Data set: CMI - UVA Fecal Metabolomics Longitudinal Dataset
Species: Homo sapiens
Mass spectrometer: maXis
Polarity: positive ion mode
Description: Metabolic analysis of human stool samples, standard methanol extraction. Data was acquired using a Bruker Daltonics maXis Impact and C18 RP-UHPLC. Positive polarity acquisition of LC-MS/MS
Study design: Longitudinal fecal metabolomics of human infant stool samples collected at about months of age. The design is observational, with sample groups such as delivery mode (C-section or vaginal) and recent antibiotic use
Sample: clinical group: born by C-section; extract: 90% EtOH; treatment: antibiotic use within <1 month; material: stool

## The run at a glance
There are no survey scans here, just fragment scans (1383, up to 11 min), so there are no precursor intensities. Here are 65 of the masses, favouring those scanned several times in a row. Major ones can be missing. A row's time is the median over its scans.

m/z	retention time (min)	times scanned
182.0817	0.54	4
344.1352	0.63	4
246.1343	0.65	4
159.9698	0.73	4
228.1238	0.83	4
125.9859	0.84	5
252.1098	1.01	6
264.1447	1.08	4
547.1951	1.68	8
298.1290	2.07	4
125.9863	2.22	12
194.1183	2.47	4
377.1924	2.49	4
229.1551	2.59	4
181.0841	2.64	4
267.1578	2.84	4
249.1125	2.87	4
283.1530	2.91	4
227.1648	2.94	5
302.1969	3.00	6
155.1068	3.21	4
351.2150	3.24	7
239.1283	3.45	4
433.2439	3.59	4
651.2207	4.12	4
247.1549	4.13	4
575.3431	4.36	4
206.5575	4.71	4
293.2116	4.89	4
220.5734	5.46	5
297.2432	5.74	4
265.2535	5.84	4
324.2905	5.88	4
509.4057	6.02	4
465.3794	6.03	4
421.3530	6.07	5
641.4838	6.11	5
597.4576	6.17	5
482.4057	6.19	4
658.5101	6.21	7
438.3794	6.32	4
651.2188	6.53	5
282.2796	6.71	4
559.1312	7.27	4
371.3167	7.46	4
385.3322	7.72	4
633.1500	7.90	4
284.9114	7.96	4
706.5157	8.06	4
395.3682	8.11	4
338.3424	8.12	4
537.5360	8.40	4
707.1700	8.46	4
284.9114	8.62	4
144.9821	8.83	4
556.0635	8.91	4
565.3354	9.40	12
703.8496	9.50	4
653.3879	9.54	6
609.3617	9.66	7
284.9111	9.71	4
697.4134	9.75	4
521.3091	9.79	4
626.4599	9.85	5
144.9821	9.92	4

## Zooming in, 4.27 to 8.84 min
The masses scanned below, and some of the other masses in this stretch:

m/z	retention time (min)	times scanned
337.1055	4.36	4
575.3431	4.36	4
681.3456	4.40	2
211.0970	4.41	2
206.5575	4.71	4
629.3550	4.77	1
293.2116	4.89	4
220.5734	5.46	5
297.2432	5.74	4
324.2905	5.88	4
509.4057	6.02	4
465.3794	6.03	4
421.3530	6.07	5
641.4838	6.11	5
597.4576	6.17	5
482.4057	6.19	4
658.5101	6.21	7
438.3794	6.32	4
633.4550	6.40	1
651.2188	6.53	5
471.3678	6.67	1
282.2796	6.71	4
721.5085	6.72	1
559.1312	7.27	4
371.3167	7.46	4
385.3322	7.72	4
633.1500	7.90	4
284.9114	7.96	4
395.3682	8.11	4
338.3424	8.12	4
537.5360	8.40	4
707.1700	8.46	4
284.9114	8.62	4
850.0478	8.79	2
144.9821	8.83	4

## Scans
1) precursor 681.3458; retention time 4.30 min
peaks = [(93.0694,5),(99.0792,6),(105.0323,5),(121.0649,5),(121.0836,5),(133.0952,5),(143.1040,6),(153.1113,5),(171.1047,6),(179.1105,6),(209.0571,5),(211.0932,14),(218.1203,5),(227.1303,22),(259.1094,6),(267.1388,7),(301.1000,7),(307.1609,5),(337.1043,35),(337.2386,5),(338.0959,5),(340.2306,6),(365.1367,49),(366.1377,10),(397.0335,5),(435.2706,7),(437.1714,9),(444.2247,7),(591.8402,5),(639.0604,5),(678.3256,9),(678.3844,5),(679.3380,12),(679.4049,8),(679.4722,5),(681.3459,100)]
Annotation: Best ion formula, uncertain: C33H54NaO13+. This ion alone may not settle the call. Estimated probability 0.65.
Fragment ions: 681.3459 C33H54NaO13+ precursor | 435.2706 C23H40NaO6+ | 338.0959 C14H19NaO8+• | 337.2386 C20H33O4+ | 267.1388 C18H19O2+ | 211.0932 C9H16NaO4+ | 209.0571 C12H10NaO2+ | 121.0649 C8H9O+ | 93.0694 C7H9+

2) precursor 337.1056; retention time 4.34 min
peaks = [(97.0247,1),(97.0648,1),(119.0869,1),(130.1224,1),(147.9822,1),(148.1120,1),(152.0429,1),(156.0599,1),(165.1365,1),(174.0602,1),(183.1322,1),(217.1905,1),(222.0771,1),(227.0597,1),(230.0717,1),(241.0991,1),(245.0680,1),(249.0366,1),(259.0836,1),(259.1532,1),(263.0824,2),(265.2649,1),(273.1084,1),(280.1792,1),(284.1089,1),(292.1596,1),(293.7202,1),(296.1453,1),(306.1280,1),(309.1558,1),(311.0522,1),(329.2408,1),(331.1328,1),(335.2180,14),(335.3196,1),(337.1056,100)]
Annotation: Best ion formula, uncertain: C18H18NaO5+. This ion alone may not settle the call.

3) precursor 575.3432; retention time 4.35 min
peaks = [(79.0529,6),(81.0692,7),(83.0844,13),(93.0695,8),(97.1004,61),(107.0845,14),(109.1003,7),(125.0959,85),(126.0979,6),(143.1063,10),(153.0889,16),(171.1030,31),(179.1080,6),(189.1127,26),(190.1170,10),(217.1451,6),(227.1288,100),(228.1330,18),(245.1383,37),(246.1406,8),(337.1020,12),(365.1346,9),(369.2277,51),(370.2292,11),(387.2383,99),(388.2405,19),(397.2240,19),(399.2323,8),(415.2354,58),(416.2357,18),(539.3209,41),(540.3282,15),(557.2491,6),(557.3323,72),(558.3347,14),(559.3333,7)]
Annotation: Best ion formula, uncertain: C29H51O11+.
Fragment ions: 557.3323 C29H49O10+ loss of H2O | 540.3282 C29H48O9+• | 539.3209 C29H47O9+ loss of 2 H2O | 397.2240 C21H33O7+ | 387.2383 C20H35O7+ | 369.2277 C20H33O6+ | 245.1383 C12H21O5+ | 227.1288 C12H19O4+ | 189.1127 C9H17O4+ | 143.1063 C8H15O2+ | 125.0959 C8H13O+ | 109.1003 C8H13+ | 107.0845 C8H11+ | 97.1004 C7H13+ | 93.0695 C7H9+ | 83.0844 C6H11+ | 81.0692 C6H9+

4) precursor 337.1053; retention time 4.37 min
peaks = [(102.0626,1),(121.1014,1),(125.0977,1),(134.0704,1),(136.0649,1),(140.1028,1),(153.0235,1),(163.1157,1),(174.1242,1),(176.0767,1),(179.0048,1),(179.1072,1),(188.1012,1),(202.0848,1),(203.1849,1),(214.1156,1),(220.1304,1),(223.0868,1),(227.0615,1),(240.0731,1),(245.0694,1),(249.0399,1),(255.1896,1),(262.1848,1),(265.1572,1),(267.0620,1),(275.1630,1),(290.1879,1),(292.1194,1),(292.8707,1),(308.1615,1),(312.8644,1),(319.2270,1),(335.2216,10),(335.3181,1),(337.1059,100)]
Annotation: Fragments with one fitting formula: 134.0704 C7H8N3+, 121.1014 C9H13+.

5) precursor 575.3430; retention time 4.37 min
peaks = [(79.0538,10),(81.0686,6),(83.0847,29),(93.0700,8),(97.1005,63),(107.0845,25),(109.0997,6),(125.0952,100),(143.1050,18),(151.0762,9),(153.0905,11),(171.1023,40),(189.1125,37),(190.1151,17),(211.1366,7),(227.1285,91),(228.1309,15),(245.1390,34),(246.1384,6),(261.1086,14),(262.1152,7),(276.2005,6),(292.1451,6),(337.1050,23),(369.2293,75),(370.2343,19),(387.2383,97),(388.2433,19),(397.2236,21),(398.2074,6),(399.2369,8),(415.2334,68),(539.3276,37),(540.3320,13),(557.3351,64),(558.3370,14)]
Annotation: Best ion formula, uncertain: C29H51O11+.
Fragment ions: 557.3351 C29H49O10+ loss of H2O | 415.2334 C21H35O8+ | 399.2369 C21H35O7+ | 397.2236 C21H33O7+ | 387.2383 C20H35O7+ | 245.1390 C12H21O5+ | 227.1285 C12H19O4+ | 189.1125 C9H17O4+ | 171.1023 C9H15O3+ | 153.0905 C9H13O2+ | 151.0762 C9H11O2+ | 125.0952 C8H13O+ | 107.0845 C8H11+ | 97.1005 C7H13+ | 93.0700 C7H9+ | 83.0847 C6H11+ | 79.0538 C6H7+

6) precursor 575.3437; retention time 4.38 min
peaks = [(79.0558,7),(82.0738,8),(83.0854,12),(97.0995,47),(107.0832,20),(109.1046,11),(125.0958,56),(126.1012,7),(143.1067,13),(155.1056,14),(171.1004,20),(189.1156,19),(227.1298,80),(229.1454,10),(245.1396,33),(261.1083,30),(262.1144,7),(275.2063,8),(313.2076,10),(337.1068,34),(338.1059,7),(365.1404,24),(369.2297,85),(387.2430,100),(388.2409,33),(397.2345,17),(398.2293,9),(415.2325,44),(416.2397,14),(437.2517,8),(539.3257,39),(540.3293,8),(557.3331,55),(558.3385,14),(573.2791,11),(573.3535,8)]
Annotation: Best ion formula, uncertain: C29H51O11+. A better scan would help confirm this.

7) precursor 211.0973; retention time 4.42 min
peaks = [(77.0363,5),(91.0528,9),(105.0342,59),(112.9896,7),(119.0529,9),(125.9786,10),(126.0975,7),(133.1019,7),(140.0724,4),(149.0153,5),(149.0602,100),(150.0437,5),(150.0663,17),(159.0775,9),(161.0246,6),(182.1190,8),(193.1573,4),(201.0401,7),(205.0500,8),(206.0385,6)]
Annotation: [M+H]+ of C11H14O4, probably 2-(2-Hydroxyethoxy)ethyl benzoate, O=C(OCCOCCO)c1ccccc1. Estimated probability 0.75. Likely class: Benzene and substituted derivatives. A better scan would help confirm this.
Fragment ions: 149.0602 C9H9O2+ (piece *CCOC(=O)c1ccccc1) | 133.1019 C10H13+ loss of CH2O4 | 105.0342 C7H5O+ benzoyl
Structure candidates for C11H14O4 [M+H]+, most likely first: 2-(2-Hydroxyethoxy)ethyl benzoate, O=C(OCCOCCO)c1ccccc1 (0.75) | none of these (0.25)

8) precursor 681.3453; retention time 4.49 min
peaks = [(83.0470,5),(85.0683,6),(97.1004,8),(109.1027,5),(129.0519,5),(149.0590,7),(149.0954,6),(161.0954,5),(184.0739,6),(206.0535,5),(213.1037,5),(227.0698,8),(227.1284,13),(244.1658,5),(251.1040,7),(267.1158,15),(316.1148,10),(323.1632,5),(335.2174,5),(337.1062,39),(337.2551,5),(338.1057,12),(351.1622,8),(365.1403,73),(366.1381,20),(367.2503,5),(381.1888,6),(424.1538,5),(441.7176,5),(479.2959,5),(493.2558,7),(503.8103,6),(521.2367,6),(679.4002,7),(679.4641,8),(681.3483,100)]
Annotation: Formula candidates: C33H54NaO13+ 0.11. Fragments with one fitting formula: 97.1004 C7H13+.

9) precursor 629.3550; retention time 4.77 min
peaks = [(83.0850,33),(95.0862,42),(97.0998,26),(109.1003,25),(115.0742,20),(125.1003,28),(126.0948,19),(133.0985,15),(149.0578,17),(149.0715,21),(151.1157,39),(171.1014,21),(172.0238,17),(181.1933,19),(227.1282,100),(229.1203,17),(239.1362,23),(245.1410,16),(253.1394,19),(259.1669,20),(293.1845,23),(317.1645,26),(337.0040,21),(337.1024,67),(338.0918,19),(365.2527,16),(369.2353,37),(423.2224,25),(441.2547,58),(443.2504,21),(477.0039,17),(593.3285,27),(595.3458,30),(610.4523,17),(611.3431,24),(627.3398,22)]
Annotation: Precursor loses H2O to 611.3431. Fragments with one fitting formula: 109.1003 C8H13+, 95.0862 C7H11+, 83.0850 C6H11+.

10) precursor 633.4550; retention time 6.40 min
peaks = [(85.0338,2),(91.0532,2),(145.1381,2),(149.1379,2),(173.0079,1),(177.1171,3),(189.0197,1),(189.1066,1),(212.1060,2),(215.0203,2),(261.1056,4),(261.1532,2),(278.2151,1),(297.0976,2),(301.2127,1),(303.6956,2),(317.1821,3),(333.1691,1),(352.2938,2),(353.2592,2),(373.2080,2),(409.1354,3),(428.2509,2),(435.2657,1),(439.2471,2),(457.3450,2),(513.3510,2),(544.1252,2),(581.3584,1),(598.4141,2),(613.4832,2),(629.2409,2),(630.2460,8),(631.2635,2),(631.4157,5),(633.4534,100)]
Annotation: Precursor loses H2O + NH3 to 598.4141.

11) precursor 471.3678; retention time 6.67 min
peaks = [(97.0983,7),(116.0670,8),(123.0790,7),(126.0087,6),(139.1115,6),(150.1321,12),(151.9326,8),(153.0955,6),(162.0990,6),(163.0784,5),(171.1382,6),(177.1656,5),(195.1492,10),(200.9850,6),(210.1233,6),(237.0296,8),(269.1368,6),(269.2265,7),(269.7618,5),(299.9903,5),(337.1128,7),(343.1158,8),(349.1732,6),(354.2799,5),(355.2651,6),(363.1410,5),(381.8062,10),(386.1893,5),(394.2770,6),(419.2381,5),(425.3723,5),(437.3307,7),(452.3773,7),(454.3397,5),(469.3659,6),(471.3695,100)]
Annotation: Precursor loses NH3 to 454.3397. Fragments with one fitting formula: 171.1382 C10H19O2+.

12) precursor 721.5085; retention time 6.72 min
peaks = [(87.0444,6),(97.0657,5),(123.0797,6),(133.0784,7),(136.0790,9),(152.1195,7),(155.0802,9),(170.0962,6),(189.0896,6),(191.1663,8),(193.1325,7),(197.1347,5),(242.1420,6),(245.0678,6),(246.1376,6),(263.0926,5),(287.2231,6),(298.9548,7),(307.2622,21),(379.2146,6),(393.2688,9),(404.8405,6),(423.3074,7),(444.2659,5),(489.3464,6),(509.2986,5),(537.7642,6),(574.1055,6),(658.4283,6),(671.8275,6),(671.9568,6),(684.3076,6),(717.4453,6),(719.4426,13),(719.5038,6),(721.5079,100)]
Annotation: Fragments with one fitting formula: 170.0962 C12H12N+, 97.0657 C6H9O+, 87.0444 C4H7O2+.

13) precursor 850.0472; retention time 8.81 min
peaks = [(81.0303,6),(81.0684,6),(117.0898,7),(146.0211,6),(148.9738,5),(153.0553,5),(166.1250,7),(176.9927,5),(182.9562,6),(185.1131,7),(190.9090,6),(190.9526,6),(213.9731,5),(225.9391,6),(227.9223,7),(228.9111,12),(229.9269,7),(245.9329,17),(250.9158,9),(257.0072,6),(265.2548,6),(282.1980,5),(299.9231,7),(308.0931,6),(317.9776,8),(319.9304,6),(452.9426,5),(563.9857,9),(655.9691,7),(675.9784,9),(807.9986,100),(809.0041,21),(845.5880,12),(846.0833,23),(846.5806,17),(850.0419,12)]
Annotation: Precursor loses C3H6 to 807.9986. Fragments with one fitting formula: 153.0553 C8H9O3+.

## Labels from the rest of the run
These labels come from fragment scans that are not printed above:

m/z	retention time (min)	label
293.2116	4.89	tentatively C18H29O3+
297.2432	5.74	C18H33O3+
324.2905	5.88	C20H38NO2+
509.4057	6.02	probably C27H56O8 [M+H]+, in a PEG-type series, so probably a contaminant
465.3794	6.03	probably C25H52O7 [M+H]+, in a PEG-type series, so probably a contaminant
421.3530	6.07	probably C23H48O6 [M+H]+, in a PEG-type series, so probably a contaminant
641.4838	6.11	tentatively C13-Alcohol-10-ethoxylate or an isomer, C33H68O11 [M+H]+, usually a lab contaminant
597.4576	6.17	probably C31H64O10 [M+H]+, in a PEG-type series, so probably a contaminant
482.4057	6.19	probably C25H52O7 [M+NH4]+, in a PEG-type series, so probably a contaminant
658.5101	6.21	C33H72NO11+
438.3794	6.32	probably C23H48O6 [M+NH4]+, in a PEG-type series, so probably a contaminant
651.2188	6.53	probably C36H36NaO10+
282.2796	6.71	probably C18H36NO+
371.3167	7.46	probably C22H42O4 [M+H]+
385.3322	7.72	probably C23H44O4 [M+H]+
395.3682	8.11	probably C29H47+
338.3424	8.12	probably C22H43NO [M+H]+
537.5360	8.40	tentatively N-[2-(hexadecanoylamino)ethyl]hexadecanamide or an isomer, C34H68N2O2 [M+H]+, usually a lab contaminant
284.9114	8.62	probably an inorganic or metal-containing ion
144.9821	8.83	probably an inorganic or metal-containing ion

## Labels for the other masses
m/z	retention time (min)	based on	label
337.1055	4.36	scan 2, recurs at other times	tentatively C18H18NaO5+ (perhaps background, or a peak's tail)
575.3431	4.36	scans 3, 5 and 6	tentatively C29H51O11+
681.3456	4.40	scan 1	tentatively C33H54NaO13+
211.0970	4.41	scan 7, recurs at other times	likely 2-(2-Hydroxyethoxy)ethyl benzoate, C11H14O4 [M+H]+, usually a lab contaminant (perhaps background, or a peak's tail)
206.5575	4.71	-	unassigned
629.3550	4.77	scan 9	unassigned
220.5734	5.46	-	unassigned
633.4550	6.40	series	probably a PEG-type polymer or detergent, one of a series 44.026 Da apart in neutral mass
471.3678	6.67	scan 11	unassigned
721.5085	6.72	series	probably a PEG-type polymer or detergent, one of a series 44.026 Da apart in neutral mass
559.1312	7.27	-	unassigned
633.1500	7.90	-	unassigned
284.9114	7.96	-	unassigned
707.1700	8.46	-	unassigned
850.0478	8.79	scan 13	unassigned